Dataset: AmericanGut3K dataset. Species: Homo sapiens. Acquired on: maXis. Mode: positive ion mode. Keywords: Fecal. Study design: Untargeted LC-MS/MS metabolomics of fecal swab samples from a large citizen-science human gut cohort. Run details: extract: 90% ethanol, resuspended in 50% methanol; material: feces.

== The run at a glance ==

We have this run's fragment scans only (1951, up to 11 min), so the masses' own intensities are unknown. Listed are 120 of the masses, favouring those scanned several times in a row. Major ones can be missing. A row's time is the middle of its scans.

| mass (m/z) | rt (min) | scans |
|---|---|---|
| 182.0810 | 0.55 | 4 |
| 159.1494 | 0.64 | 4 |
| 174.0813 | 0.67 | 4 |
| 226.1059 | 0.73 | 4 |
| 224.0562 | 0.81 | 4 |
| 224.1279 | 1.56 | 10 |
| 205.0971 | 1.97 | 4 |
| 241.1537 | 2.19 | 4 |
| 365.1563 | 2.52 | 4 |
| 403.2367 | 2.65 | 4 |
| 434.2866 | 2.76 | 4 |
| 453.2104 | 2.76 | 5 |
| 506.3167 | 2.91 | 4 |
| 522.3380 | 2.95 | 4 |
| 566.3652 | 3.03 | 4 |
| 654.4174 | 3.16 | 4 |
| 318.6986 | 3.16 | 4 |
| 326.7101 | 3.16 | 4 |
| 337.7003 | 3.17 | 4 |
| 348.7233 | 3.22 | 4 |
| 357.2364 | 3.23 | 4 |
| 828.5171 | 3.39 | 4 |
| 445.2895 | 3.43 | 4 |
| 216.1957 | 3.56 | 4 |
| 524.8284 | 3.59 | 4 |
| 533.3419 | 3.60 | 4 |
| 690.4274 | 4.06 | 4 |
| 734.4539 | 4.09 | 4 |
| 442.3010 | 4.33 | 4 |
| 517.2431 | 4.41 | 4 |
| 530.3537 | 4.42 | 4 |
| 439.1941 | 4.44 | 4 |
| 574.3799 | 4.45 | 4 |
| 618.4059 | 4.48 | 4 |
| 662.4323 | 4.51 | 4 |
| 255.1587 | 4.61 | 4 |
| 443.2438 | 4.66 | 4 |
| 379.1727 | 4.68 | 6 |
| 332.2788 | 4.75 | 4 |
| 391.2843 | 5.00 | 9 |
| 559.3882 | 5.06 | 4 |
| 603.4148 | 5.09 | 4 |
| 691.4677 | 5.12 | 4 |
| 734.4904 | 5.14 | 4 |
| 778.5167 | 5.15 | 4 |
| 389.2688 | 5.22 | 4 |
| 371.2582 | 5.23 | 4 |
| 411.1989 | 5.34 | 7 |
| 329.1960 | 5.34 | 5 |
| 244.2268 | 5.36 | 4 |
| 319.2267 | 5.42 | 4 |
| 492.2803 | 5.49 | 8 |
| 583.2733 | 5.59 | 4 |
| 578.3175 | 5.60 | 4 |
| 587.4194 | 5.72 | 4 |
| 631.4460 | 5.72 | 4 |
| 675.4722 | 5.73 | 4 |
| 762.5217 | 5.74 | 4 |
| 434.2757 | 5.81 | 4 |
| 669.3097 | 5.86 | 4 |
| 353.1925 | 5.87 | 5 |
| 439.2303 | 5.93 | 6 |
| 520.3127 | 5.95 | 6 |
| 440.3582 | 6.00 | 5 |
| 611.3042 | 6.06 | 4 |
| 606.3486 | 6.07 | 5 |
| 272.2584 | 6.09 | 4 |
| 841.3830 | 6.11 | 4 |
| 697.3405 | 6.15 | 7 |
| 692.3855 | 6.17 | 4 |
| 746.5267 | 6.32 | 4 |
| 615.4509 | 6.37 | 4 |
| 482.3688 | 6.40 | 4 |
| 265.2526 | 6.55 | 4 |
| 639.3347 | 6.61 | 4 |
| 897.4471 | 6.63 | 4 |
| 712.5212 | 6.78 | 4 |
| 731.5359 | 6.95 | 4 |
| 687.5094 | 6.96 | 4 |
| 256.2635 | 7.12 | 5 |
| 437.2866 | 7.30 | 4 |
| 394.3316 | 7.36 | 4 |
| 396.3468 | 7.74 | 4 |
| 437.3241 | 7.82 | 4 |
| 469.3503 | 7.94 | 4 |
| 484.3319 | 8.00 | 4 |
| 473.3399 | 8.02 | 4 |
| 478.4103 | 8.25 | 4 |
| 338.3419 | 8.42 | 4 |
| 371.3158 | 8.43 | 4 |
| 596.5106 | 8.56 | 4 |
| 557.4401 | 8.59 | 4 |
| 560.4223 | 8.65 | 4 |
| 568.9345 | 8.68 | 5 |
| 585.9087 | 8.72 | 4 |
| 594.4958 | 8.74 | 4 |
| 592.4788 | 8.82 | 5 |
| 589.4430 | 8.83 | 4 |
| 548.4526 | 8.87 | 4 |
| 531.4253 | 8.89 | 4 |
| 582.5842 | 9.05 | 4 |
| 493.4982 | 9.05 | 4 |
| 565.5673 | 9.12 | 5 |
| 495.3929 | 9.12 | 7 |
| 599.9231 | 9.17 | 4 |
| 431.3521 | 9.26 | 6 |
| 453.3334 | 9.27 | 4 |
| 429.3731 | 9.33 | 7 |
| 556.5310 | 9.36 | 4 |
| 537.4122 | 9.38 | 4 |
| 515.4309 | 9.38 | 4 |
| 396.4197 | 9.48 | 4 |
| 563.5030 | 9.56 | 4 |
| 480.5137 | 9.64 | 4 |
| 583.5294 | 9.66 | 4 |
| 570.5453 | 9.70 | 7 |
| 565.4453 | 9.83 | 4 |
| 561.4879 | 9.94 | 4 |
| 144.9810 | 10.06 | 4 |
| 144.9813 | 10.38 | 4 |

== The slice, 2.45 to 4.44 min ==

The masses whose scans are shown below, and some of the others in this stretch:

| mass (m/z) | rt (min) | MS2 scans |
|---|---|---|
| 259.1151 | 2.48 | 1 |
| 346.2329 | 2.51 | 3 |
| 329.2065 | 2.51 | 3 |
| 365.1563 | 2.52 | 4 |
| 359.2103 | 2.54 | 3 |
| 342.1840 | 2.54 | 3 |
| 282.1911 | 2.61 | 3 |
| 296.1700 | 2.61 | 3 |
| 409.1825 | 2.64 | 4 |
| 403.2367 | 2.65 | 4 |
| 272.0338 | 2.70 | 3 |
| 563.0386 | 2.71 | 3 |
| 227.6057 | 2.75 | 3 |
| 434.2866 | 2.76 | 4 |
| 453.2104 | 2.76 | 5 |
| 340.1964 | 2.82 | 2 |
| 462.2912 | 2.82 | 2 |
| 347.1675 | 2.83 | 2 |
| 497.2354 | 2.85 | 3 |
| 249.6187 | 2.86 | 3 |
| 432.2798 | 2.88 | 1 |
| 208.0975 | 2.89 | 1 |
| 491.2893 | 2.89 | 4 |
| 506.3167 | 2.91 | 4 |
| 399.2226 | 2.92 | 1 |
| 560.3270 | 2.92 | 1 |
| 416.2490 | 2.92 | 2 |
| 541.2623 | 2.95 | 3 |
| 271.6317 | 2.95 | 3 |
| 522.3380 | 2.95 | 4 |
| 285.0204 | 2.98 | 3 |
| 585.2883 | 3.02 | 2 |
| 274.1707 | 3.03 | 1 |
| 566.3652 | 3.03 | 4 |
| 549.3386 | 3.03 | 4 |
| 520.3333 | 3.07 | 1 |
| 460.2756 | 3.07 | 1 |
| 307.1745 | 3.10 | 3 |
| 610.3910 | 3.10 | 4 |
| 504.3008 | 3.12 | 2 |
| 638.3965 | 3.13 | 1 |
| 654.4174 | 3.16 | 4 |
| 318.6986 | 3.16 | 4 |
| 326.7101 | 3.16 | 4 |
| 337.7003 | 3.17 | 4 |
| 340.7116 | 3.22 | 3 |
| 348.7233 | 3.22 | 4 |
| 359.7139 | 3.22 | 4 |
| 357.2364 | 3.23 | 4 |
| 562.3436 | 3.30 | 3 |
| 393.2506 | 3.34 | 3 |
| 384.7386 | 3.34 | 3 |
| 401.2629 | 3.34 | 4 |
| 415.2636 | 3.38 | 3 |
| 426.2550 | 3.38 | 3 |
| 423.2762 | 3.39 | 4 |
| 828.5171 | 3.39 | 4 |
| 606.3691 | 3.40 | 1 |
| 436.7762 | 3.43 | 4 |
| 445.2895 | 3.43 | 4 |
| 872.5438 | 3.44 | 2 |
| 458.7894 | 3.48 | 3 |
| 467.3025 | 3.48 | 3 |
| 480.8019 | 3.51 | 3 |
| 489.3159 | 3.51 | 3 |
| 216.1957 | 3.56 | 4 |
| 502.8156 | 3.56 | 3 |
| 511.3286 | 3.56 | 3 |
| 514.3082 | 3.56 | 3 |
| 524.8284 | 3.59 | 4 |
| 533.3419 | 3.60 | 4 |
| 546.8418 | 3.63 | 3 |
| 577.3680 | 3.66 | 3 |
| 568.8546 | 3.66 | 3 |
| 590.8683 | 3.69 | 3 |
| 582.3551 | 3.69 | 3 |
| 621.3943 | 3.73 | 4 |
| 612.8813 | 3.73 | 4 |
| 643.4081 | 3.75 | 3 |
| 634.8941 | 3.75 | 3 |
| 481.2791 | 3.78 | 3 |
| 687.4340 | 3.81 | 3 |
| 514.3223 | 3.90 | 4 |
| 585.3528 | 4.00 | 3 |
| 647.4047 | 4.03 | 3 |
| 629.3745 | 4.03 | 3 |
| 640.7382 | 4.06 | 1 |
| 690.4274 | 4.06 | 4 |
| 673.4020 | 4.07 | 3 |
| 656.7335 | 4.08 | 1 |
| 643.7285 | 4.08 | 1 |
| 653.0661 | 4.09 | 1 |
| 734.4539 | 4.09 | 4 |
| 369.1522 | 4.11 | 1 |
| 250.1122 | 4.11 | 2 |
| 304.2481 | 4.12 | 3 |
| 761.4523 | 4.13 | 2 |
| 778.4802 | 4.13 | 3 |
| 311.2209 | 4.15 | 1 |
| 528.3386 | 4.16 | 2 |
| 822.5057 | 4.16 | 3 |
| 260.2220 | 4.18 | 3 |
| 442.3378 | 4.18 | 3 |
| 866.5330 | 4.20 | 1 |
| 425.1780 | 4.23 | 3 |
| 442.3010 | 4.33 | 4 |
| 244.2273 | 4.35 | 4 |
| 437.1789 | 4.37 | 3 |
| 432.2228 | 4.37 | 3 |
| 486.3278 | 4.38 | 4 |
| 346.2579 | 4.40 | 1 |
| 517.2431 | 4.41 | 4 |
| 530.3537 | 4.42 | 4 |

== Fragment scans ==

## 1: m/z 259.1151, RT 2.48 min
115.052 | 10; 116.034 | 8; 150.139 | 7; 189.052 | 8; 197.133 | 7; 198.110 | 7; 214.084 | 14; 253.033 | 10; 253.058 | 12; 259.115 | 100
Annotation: The ion is C10H20NaO6+. Another ion of the same compound would help confirm this.

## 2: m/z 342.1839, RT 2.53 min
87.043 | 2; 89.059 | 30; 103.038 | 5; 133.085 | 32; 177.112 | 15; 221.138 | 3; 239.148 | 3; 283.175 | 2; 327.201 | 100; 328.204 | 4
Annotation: Likely magnesium adduct ion: MgC18H28N3S+.

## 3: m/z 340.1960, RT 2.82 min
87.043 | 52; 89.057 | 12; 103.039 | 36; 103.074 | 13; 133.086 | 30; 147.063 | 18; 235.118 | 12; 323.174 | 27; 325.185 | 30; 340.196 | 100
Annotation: The ion is C14H30NO8+. This scan alone may not settle the call.
Fragment ions: 340.196 precursor | 235.118 C10H19O6+ | 133.086 C6H13O3+ | 103.039 C4H7O3+ | 87.043 C4H7O2+

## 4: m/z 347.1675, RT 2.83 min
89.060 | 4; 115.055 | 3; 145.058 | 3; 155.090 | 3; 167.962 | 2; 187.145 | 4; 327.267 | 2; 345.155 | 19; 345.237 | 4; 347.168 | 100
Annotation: Ion formula probably C14H28NaO8+. Another ion of the same compound would help confirm this.

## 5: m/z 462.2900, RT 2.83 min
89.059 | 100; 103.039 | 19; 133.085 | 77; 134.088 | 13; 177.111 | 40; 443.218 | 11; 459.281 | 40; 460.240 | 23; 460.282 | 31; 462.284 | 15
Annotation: C19H44NO11+; most likely C19H40O11 as [M+NH4]+. No structure assigned. This scan alone may not settle the call.
Fragment ions: 133.085 C6H13O3+ | 103.039 C4H7O3+ | 89.059 C4H9O2+
Chance of each structure for C19H40O11 [M+NH4]+: 0.23 OCCOCCOCCOCCOCCOCCOCCOCCOCCOCO | 0.03 COC(O)COCCOCCOCCOCCOCCOCCOCCOCCO | 0.74 not listed

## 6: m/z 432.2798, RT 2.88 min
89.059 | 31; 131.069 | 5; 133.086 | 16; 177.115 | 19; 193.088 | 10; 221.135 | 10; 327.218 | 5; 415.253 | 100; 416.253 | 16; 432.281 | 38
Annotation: Likely Nonaethylene glycol, OCCOCCOCCOCCOCCOCCOCCOCCOCCO (C18H38O10, [M+NH4]+). Likely class: Organooxygen compounds.
Fragment ions: 432.281 precursor | 415.253 C18H39O10+ (loss of NH3) | 133.086 C6H13O3+ | 89.059 C4H9O2+
Chance of each structure for C18H38O10 [M+NH4]+: 0.82 Nonaethylene glycol, OCCOCCOCCOCCOCCOCCOCCOCCOCCO | 0.18 not listed

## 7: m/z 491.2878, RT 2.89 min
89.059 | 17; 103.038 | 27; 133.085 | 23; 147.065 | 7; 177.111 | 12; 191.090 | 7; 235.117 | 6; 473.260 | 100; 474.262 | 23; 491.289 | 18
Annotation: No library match. Formula: undetermined. Low-mass fragments fit 103.038 C4H7O3+, 89.059 C4H9O2+. Possible markers: 89.059 (polyethylene glycol unit).

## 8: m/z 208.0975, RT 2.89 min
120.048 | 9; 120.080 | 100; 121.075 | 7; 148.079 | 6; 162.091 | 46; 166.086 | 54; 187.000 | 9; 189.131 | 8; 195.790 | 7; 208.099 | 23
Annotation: Likely N-acetylphenylalanine, CC(=O)NC(Cc1ccccc1)C(=O)O (C11H13NO3, [M+H]+). Likely class: Carboxylic acids and derivatives.
Fragment ions: 208.099 precursor | 166.086 C9H12NO2+ (loss of C2H2O) | 162.091 C10H12NO+ (loss of CH2O2) | 120.080 C8H10N+ phenylalanine immonium
Chance of each structure for C11H13NO3 [M+H]+: 0.88 N-acetylphenylalanine, CC(=O)NC(Cc1ccccc1)C(=O)O | 0.12 not listed

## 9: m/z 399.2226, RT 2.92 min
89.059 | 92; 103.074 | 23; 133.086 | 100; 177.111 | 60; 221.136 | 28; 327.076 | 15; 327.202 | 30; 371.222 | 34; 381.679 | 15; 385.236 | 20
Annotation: C17H35O10+; most likely C17H34O10 as [M+H]+. No structure assigned.
Fragment ions: 327.202 C14H31O8+ (loss of C3H4O2) | 133.086 C6H13O3+ | 89.059 C4H9O2+
Chance of each structure for C17H34O10 [M+H]+: 0.38 O=C(O)CCOCCOCCOCCOCCOCCOCCOCCO | 0.62 not listed

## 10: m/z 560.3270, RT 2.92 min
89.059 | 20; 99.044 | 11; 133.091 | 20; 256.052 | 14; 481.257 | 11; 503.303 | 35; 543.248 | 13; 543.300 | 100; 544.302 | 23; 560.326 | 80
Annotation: C24H50NO13+; most likely C24H46O13 as [M+NH4]+. No structure assigned. This scan alone may not settle the call.
Fragment ions: 560.326 precursor | 543.300 C24H47O13+ (loss of NH3) | 503.303 C22H47O12+ (loss of C2H3NO) | 99.044 C5H7O2+ | 89.059 C4H9O2+

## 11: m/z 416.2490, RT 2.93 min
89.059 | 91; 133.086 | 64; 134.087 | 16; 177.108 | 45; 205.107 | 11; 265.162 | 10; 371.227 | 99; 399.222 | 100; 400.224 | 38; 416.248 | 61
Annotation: Appears at about the same time as scan 9, and the two masses fit one molecule, C17H34O10, as [M+H]+ there and [M+NH4]+ here. The ion is then C17H38NO10+.
Fragment ions: 416.248 precursor | 399.222 C17H35O10+ (loss of NH3) | 371.227 C16H35O9+ (loss of CH3NO) | 205.107 C9H17O5+ | 133.086 C6H13O3+ | 89.059 C4H9O2+
Chance of each structure for C17H34O10 [M+NH4]+: 0.19 O=COCCOCCOCCOCCOCCOCCOCCOCCO (in silico) | 0.81 not listed

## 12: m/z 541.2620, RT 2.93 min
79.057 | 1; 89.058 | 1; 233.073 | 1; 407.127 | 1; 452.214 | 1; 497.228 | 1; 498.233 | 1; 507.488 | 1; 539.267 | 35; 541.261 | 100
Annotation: Ion formula probably C22H46KO12+. This scan alone may not settle the call.

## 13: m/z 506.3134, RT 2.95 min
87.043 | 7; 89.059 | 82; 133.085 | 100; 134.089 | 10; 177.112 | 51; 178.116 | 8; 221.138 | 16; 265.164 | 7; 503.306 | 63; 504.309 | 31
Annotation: C21H48NO12+; most likely C21H44O12 as [M+NH4]+. No structure assigned. This scan alone may not settle the call.
Fragment ions: 265.164 C12H25O6+ | 221.138 C10H21O5+ | 133.085 C6H13O3+ | 89.059 C4H9O2+ | 87.043 C4H7O2+

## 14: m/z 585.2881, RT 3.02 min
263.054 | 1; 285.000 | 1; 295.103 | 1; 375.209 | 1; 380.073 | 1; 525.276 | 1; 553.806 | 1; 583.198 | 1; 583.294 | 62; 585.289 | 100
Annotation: Ion formula probably C24H50KO13+. This scan alone may not settle the call.

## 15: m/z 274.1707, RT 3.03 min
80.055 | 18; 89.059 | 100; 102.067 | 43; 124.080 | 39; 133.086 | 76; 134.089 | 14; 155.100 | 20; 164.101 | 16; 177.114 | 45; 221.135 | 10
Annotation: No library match. Formula: undetermined.

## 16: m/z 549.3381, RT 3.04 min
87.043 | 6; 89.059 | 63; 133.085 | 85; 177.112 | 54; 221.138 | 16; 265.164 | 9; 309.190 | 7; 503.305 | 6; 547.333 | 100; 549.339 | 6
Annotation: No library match. Formula: undetermined. Low-mass fragments fit 89.059 C4H9O2+, 87.043 C4H7O2+. Possible markers: 89.059 (polyethylene glycol unit).

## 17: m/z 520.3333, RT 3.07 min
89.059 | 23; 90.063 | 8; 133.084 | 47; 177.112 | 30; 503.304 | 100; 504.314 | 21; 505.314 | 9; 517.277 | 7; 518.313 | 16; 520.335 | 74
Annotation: Tentatively undecaethylene glycol, OCCOCCOCCOCCOCCOCCOCCOCCOCCOCCOCCO (C22H46O12, [M+NH4]+). Another ion of the same compound would help confirm this.
Fragment ions: 520.335 precursor | 503.304 C22H47O12+ (loss of NH3) | 89.059 C4H9O2+

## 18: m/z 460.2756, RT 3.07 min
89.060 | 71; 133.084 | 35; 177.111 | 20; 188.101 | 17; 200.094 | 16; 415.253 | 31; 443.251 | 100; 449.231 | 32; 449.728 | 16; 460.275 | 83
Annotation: C19H42NO11+; most likely C19H38O11 as [M+NH4]+. No structure assigned. This scan alone may not settle the call.
Fragment ions: 460.275 precursor | 443.251 C19H39O11+ (loss of NH3) | 415.253 C18H39O10+ (loss of CH3NO) | 89.060 C4H9O2+
Chance of each structure for C19H38O11 [M+NH4]+: 0.13 O=COCCOCCOCCOCCOCCOCCOCCOCCOCCO (in silico) | 0.07 O=C(O)CCOCCOCCOCCOCCOCCOCCOCCOCCO | 0.80 not listed

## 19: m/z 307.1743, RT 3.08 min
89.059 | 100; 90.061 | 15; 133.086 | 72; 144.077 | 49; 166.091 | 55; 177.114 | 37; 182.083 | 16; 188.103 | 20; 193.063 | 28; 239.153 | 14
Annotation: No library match. Formula: undetermined. Low-mass fragments fit 133.086 C6H13O3+, 89.059 C4H9O2+. Possible markers: 133.086 (polyethylene glycol unit), 89.059 (polyethylene glycol unit).

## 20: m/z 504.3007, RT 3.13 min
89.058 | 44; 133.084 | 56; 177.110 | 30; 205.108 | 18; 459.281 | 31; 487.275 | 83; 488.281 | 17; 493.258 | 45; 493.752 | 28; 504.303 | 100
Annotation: Ion formula probably C21H46NO12+. This scan alone may not settle the call.

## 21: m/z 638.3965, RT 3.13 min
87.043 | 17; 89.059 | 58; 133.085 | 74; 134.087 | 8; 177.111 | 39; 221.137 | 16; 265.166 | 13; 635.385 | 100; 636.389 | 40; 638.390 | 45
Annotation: C27H60NO15+; most likely C27H56O15 as [M+NH4]+. No structure assigned. Likely class: Organooxygen compounds.
Fragment ions: 638.390 precursor | 265.166 C15H23NO3+• | 221.137 C10H21O5+ | 133.085 C6H13O3+ | 89.059 C4H9O2+ | 87.043 C4H7O2+
Chance of each structure for C27H56O15 [M+NH4]+: 0.06 OCCOCCOCCOCCOCCOCCOCCOCCOCCOCCOCCOCCOCCOCO (in silico) | 0.05 OCCOCCOCCOCCOCCOCCOCCOCCOCCOCCOCCOCCOCC(O)CO (in silico) | 0.89 not listed

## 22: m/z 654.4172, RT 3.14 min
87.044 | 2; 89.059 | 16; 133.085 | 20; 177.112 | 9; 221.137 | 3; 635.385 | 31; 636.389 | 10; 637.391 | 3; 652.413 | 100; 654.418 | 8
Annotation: Tentatively HO-PEG14-OH, OCCOCCOCCOCCOCCOCCOCCOCCOCCOCCOCCOCCOCCOCCO (C28H58O15, [M+NH4]+). What was isolated is the M+2 isotope of that ion.

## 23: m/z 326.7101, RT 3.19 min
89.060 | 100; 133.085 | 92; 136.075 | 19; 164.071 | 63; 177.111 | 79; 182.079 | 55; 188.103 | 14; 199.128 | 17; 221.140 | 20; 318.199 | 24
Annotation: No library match. Formula: undetermined. Low-mass fragments fit 89.060 C4H9O2+. Possible markers: 89.060 (polyethylene glycol unit).

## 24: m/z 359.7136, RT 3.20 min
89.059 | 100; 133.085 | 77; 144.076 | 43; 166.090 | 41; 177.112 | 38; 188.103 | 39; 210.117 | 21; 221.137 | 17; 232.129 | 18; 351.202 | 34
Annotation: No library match. Formula: undetermined. Low-mass fragments fit 89.059 C4H9O2+. Possible markers: 89.059 (polyethylene glycol unit).

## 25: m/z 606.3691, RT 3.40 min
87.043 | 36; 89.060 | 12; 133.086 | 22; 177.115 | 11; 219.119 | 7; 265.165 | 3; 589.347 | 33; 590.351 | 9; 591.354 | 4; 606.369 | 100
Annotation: The ion is C26H56NO14+.
Fragment ions: 606.369 precursor | 265.165 C12H25O6+ | 133.086 C6H13O3+ | 89.060 C4H9O2+ | 87.043 C4H7O2+

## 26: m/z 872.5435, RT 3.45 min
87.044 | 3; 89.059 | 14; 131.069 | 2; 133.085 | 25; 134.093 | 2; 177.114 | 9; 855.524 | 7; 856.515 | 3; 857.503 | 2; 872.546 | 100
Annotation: The ion is C38H82NO20+. Likely class: Organooxygen compounds.
Fragment ions: 872.546 precursor | 856.515 C37H78NO20+ (loss of CH4) | 133.085 C6H13O3+ | 131.069 C6H11O3+ | 89.059 C4H9O2+ | 87.044 C4H7O2+

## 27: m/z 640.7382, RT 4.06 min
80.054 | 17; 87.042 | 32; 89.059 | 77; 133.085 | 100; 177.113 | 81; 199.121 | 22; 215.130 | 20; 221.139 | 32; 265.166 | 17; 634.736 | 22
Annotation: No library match. Formula: undetermined. Low-mass fragments fit 89.059 C4H9O2+. Possible markers: 89.059 (polyethylene glycol unit).

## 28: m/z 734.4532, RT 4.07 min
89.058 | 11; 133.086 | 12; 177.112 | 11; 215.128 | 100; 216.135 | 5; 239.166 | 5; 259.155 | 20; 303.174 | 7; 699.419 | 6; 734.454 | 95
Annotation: C33H68NO16+; most likely C33H64O16 as [M+NH4]+. No structure assigned.
Fragment ions: 734.454 precursor | 303.174 C22H23O+ | 259.155 C13H23O5+ | 215.128 C11H19O4+ | 133.086 C6H13O3+

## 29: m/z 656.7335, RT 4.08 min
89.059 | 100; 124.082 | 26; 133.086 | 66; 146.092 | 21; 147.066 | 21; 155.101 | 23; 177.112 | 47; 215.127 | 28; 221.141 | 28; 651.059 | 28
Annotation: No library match. Formula: undetermined. Low-mass fragments fit 146.092 C5H12N3O2+, 89.059 C4H9O2+. Possible markers: 89.059 (polyethylene glycol unit).

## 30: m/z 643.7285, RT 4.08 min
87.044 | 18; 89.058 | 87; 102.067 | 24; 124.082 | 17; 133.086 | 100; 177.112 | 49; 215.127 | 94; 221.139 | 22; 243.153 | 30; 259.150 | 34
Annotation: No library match. Formula: undetermined. Low-mass fragments fit 133.086 C6H13O3+, 87.044 C4H7O2+. Possible markers: 133.086 (polyethylene glycol unit).

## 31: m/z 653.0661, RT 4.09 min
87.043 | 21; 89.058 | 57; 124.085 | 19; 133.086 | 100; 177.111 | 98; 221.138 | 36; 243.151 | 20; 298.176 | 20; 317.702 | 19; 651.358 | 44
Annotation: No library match. Formula: undetermined. Low-mass fragments fit 133.086 C6H13O3+, 87.043 C4H7O2+. Possible markers: 133.086 (polyethylene glycol unit).

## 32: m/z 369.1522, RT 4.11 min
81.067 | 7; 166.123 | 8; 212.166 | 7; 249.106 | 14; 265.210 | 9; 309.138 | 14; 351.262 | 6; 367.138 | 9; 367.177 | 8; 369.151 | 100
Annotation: Ion formula probably C16H26NaO8+. This scan alone may not settle the call.

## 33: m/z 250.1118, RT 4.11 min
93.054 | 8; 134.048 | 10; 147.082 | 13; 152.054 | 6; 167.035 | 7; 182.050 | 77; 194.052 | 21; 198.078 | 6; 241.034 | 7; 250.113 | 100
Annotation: Ion formula probably C11H16N5S+.
Fragment ions: 250.113 precursor | 182.050 C6H8N5S+ (loss of C5H8)
Chance of each structure for C11H15N5S [M+H]+: 0.35 N-(3-methylbut-2-enyl)-2-methylsulfanyl-7H-purin-6-amine, CSc1nc(NCC=C(C)C)c2[nH]cnc2n1 | 0.65 not listed

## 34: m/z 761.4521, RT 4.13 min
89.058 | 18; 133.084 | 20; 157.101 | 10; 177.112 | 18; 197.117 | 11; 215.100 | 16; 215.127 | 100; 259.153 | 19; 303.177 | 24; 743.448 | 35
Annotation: C35H69O17+; most likely C35H68O17 as [M+H]+. No structure assigned. This scan alone may not settle the call.
Fragment ions: 259.153 C13H23O5+ | 215.127 C11H19O4+ | 197.117 C11H17O3+ | 157.101 C12H13+
Chance of each structure for C35H68O17 [M+H]+: 0.15 O=C(O)CCCCCCCC(=O)OCCOCCOCCOCCOCCOCCOCCOCCOCCOCCOCCOCCOCCO (in silico) | 0.85 not listed

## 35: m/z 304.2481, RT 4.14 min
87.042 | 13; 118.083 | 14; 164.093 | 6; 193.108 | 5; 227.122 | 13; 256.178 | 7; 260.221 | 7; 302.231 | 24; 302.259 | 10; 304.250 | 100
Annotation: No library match. Formula: undetermined.

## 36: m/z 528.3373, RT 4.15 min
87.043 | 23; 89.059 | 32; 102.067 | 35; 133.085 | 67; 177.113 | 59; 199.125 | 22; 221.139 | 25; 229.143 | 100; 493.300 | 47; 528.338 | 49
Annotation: C24H50NO11+; most likely C24H46O11 as [M+NH4]+. No structure assigned.
Fragment ions: 528.338 precursor | 493.300 C24H45O10+ (loss of H2O + NH3) | 229.143 C12H21O4+ | 221.139 C10H21O5+ | 133.085 C6H13O3+ | 89.059 C4H9O2+ | 87.043 C4H7O2+

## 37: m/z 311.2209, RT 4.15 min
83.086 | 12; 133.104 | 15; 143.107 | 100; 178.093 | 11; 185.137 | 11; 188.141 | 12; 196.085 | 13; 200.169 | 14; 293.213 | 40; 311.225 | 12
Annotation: Ion formula probably C18H31O4+.
Fragment ions: 311.225 precursor | 143.107 C8H15O2+ | 83.086 C6H11+

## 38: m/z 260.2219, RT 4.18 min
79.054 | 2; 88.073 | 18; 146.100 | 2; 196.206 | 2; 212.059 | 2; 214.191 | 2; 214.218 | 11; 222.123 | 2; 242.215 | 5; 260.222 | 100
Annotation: C14H30NO3+; most likely C14H29NO3 as [M+H]+. No structure assigned.

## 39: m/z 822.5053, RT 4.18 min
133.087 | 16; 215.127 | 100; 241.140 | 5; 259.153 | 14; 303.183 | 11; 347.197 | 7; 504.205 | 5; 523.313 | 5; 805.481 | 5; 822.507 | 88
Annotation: C37H76NO18+; most likely C37H72O18 as [M+NH4]+. No structure assigned. This scan alone may not settle the call.
Fragment ions: 822.507 precursor | 805.481 C37H73O18+ (loss of NH3) | 303.183 C18H25NO3+• | 259.153 C13H23O5+ | 215.127 C11H19O4+
Chance of each structure for C37H72O18 [M+NH4]+: 0.16 O=C(O)CCCCCCCC(=O)OCCOCCOCCOCCOCCOCCOCCOCCOCCOCCOCCOCCOCCOCCO (in silico) | 0.84 not listed

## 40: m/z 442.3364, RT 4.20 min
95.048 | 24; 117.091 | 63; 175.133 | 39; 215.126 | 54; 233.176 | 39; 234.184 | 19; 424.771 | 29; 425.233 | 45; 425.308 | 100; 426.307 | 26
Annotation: Ion formula probably C21H48NO8+.

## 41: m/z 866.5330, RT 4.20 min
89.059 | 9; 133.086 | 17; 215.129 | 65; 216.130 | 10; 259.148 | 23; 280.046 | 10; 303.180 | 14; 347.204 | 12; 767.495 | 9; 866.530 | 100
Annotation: The ion is C39H80NO19+. This scan alone may not settle the call.
Fragment ions: 866.530 precursor | 347.204 C17H31O7+ | 303.180 C15H27O6+ | 280.046 C12H10NO7+ | 259.148 C20H19+ | 215.129 C14H17NO+• | 133.086 C6H13O3+ | 89.059 C4H9O2+

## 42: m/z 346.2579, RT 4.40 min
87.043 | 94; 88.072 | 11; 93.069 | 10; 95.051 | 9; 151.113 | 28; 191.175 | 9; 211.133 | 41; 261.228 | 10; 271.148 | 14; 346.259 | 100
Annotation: Ion formula probably C18H36NO5+.
Fragment ions: 346.259 precursor | 93.069 C7H9+ | 87.043 C4H7O2+

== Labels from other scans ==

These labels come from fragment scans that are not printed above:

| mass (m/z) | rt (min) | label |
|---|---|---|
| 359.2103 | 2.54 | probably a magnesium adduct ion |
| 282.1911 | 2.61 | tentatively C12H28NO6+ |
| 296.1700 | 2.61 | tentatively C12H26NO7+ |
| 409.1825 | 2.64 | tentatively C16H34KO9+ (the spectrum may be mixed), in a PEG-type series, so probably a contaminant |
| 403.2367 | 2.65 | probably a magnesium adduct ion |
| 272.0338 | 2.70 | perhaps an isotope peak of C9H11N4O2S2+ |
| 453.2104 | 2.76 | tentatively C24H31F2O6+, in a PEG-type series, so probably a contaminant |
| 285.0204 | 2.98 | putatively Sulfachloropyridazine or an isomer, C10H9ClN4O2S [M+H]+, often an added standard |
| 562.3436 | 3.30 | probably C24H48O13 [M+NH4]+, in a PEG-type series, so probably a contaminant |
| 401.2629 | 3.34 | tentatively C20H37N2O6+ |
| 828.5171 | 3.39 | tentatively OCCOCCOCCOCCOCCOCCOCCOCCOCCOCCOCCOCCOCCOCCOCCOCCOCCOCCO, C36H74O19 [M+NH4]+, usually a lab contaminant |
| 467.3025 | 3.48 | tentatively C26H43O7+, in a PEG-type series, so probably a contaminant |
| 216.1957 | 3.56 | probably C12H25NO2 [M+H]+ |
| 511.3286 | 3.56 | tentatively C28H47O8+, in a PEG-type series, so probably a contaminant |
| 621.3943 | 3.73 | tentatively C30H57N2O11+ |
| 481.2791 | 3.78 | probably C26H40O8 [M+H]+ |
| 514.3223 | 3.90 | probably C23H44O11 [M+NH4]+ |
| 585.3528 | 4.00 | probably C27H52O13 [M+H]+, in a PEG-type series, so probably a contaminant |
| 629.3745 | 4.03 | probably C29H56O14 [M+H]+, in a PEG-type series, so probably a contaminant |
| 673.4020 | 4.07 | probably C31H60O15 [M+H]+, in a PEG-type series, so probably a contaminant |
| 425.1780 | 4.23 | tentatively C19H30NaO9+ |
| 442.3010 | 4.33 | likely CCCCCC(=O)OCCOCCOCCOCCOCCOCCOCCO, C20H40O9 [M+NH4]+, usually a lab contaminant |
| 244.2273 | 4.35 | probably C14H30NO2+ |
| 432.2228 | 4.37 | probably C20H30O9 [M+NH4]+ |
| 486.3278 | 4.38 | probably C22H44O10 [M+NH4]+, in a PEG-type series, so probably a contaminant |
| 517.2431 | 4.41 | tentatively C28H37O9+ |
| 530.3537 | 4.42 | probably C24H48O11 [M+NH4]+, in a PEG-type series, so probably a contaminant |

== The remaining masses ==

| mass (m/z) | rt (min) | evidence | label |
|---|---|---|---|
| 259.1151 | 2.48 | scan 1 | probably C10H20NaO6+ |
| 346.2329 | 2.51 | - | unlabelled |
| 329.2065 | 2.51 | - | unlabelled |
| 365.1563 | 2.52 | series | probably an ethoxylated polymer, in a series 44.026 Da apart in neutral mass |
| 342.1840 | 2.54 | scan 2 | probably a magnesium adduct ion |
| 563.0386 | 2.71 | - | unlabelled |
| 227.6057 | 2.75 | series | probably an ethoxylated polymer, in a series 44.026 Da apart in neutral mass |
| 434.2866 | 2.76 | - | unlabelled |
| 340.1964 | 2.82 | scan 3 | probably C14H30NO8+ |
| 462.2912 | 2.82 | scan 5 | probably C19H40O11 [M+NH4]+ |
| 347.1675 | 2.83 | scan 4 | tentatively C14H28NaO8+ |
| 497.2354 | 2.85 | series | probably an ethoxylated polymer, in a series 44.026 Da apart in neutral mass |
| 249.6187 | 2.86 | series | probably an ethoxylated polymer, in a series 44.026 Da apart in neutral mass |
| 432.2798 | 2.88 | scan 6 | likely Nonaethylene glycol, C18H38O10 [M+NH4]+, usually a lab contaminant |
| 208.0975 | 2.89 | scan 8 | likely N-acetylphenylalanine, C11H13NO3 [M+H]+ |
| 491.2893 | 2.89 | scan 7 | unlabelled |
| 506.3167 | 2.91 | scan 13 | probably C21H44O12 [M+NH4]+ |
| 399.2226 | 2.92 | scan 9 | probably C17H34O10 [M+H]+ |
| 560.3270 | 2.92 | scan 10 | probably C24H46O13 [M+NH4]+ |
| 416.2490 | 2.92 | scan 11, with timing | probably [M+NH4]+ of the molecule that gives 399.2226 (C17H34O10) |
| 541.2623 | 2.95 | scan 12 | tentatively C22H46KO12+, in a PEG-type series, so probably a contaminant |
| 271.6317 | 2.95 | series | probably an ethoxylated polymer, in a series 44.026 Da apart in neutral mass |
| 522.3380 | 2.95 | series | probably an ethoxylated polymer, in a series 44.026 Da apart in neutral mass |
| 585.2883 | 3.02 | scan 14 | tentatively C24H50KO13+, in a PEG-type series, so probably a contaminant |
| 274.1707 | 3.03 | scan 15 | unlabelled |
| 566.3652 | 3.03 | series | probably an ethoxylated polymer, in a series 44.026 Da apart in neutral mass |
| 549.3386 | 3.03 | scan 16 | unlabelled |
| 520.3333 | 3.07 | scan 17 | tentatively undecaethylene glycol, C22H46O12 [M+NH4]+, usually a lab contaminant |
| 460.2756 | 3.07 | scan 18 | probably C19H38O11 [M+NH4]+ |
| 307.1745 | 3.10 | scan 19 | unlabelled |
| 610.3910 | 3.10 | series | probably an ethoxylated polymer, in a series 44.026 Da apart in neutral mass |
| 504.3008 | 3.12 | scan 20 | tentatively C21H46NO12+ |
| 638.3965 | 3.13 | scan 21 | probably C27H56O15 [M+NH4]+ |
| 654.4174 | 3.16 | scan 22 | perhaps an isotope peak of C28H62NO15+, in a PEG-type series, so probably a contaminant |
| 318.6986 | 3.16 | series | probably an ethoxylated polymer, in a series 44.026 Da apart in neutral mass |
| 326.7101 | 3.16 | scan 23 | unlabelled |
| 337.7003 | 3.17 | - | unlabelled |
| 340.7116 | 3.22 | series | probably an ethoxylated polymer, in a series 44.026 Da apart in neutral mass |
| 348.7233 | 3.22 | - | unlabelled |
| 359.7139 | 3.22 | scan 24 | unlabelled |
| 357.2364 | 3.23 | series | probably an ethoxylated polymer, in a series 44.026 Da apart in neutral mass |
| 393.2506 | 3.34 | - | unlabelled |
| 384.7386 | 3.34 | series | probably an ethoxylated polymer, in a series 44.026 Da apart in neutral mass |
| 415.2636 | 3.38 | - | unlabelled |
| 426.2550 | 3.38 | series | probably an ethoxylated polymer, in a series 44.026 Da apart in neutral mass |
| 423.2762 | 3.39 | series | probably an ethoxylated polymer, in a series 44.026 Da apart in neutral mass |
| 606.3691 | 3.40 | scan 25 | C26H56NO14+, in a PEG-type series, so probably a contaminant |
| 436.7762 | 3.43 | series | probably an ethoxylated polymer, in a series 44.026 Da apart in neutral mass |
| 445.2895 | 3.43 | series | probably an ethoxylated polymer, in a series 44.026 Da apart in neutral mass |
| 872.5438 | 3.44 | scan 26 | C38H82NO20+ |
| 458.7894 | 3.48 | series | probably an ethoxylated polymer, in a series 44.026 Da apart in neutral mass |
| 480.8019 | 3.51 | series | probably an ethoxylated polymer, in a series 44.026 Da apart in neutral mass |
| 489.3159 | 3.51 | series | probably an ethoxylated polymer, in a series 44.026 Da apart in neutral mass |
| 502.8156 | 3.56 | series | probably an ethoxylated polymer, in a series 44.026 Da apart in neutral mass |
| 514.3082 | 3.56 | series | probably an ethoxylated polymer, in a series 44.026 Da apart in neutral mass |
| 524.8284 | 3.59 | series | probably an ethoxylated polymer, in a series 44.026 Da apart in neutral mass |
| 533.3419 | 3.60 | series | probably an ethoxylated polymer, in a series 44.026 Da apart in neutral mass |
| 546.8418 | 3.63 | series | probably an ethoxylated polymer, in a series 44.026 Da apart in neutral mass |
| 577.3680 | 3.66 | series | probably an ethoxylated polymer, in a series 44.026 Da apart in neutral mass |
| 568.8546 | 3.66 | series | probably an ethoxylated polymer, in a series 44.026 Da apart in neutral mass |
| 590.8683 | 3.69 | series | probably an ethoxylated polymer, in a series 44.026 Da apart in neutral mass |
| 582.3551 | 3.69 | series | probably an ethoxylated polymer, in a series 44.026 Da apart in neutral mass |
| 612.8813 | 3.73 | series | probably an ethoxylated polymer, in a series 44.026 Da apart in neutral mass |
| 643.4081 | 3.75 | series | probably an ethoxylated polymer, in a series 44.026 Da apart in neutral mass |
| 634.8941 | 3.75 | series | probably an ethoxylated polymer, in a series 44.026 Da apart in neutral mass |
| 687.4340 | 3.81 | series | probably an ethoxylated polymer, in a series 44.026 Da apart in neutral mass |
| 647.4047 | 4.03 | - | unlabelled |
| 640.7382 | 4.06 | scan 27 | unlabelled |
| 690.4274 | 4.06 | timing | probably [M+NH4]+ of the molecule that gives 673.4020 (C31H60O15), in a PEG-type series, so probably a contaminant |
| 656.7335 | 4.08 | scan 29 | unlabelled |
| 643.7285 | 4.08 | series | probably an ethoxylated polymer, in a series 44.026 Da apart in neutral mass |
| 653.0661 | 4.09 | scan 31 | unlabelled |
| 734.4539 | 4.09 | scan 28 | probably C33H64O16 [M+NH4]+, in a PEG-type series, so probably a contaminant |
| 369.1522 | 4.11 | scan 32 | tentatively C16H26NaO8+ |
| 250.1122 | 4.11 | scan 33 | tentatively C11H16N5S+ |
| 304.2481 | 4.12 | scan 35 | unlabelled |
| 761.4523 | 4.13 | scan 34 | probably C35H68O17 [M+H]+, in a PEG-type series, so probably a contaminant |
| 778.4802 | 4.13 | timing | probably [M+NH4]+ of the molecule that gives 761.4523 (C35H68O17), in a PEG-type series, so probably a contaminant |
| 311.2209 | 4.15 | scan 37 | tentatively C18H31O4+ |
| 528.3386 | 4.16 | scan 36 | probably C24H46O11 [M+NH4]+, in a PEG-type series, so probably a contaminant |
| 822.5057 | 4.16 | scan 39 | probably C37H72O18 [M+NH4]+, in a PEG-type series, so probably a contaminant |
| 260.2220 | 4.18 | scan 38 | probably C14H29NO3 [M+H]+ |
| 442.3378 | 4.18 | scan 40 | tentatively C21H48NO8+ |
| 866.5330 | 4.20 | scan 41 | probably C39H80NO19+, in a PEG-type series, so probably a contaminant |
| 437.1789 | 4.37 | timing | probably [M+Na]+ of the molecule that gives 432.2228 (C20H30O9) |
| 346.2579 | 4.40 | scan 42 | tentatively C18H36NO5+ |

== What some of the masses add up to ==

- At 2.92 min, 2 masses probably come from one molecule, C17H34O10: 399.2226 [M+H]+ and 416.2490 [M+NH4]+.
- At 4.07 min, 2 masses probably come from one molecule, C31H60O15, in a PEG-type series, so probably a contaminant: 673.4020 [M+H]+ and 690.4274 [M+NH4]+.
- At 4.13 min, 2 masses probably come from one molecule, C35H68O17, in a PEG-type series, so probably a contaminant: 761.4523 [M+H]+ and 778.4802 [M+NH4]+.
- At 4.37 min, 2 masses probably come from one molecule, C20H30O9: 432.2228 [M+NH4]+ and 437.1789 [M+Na]+.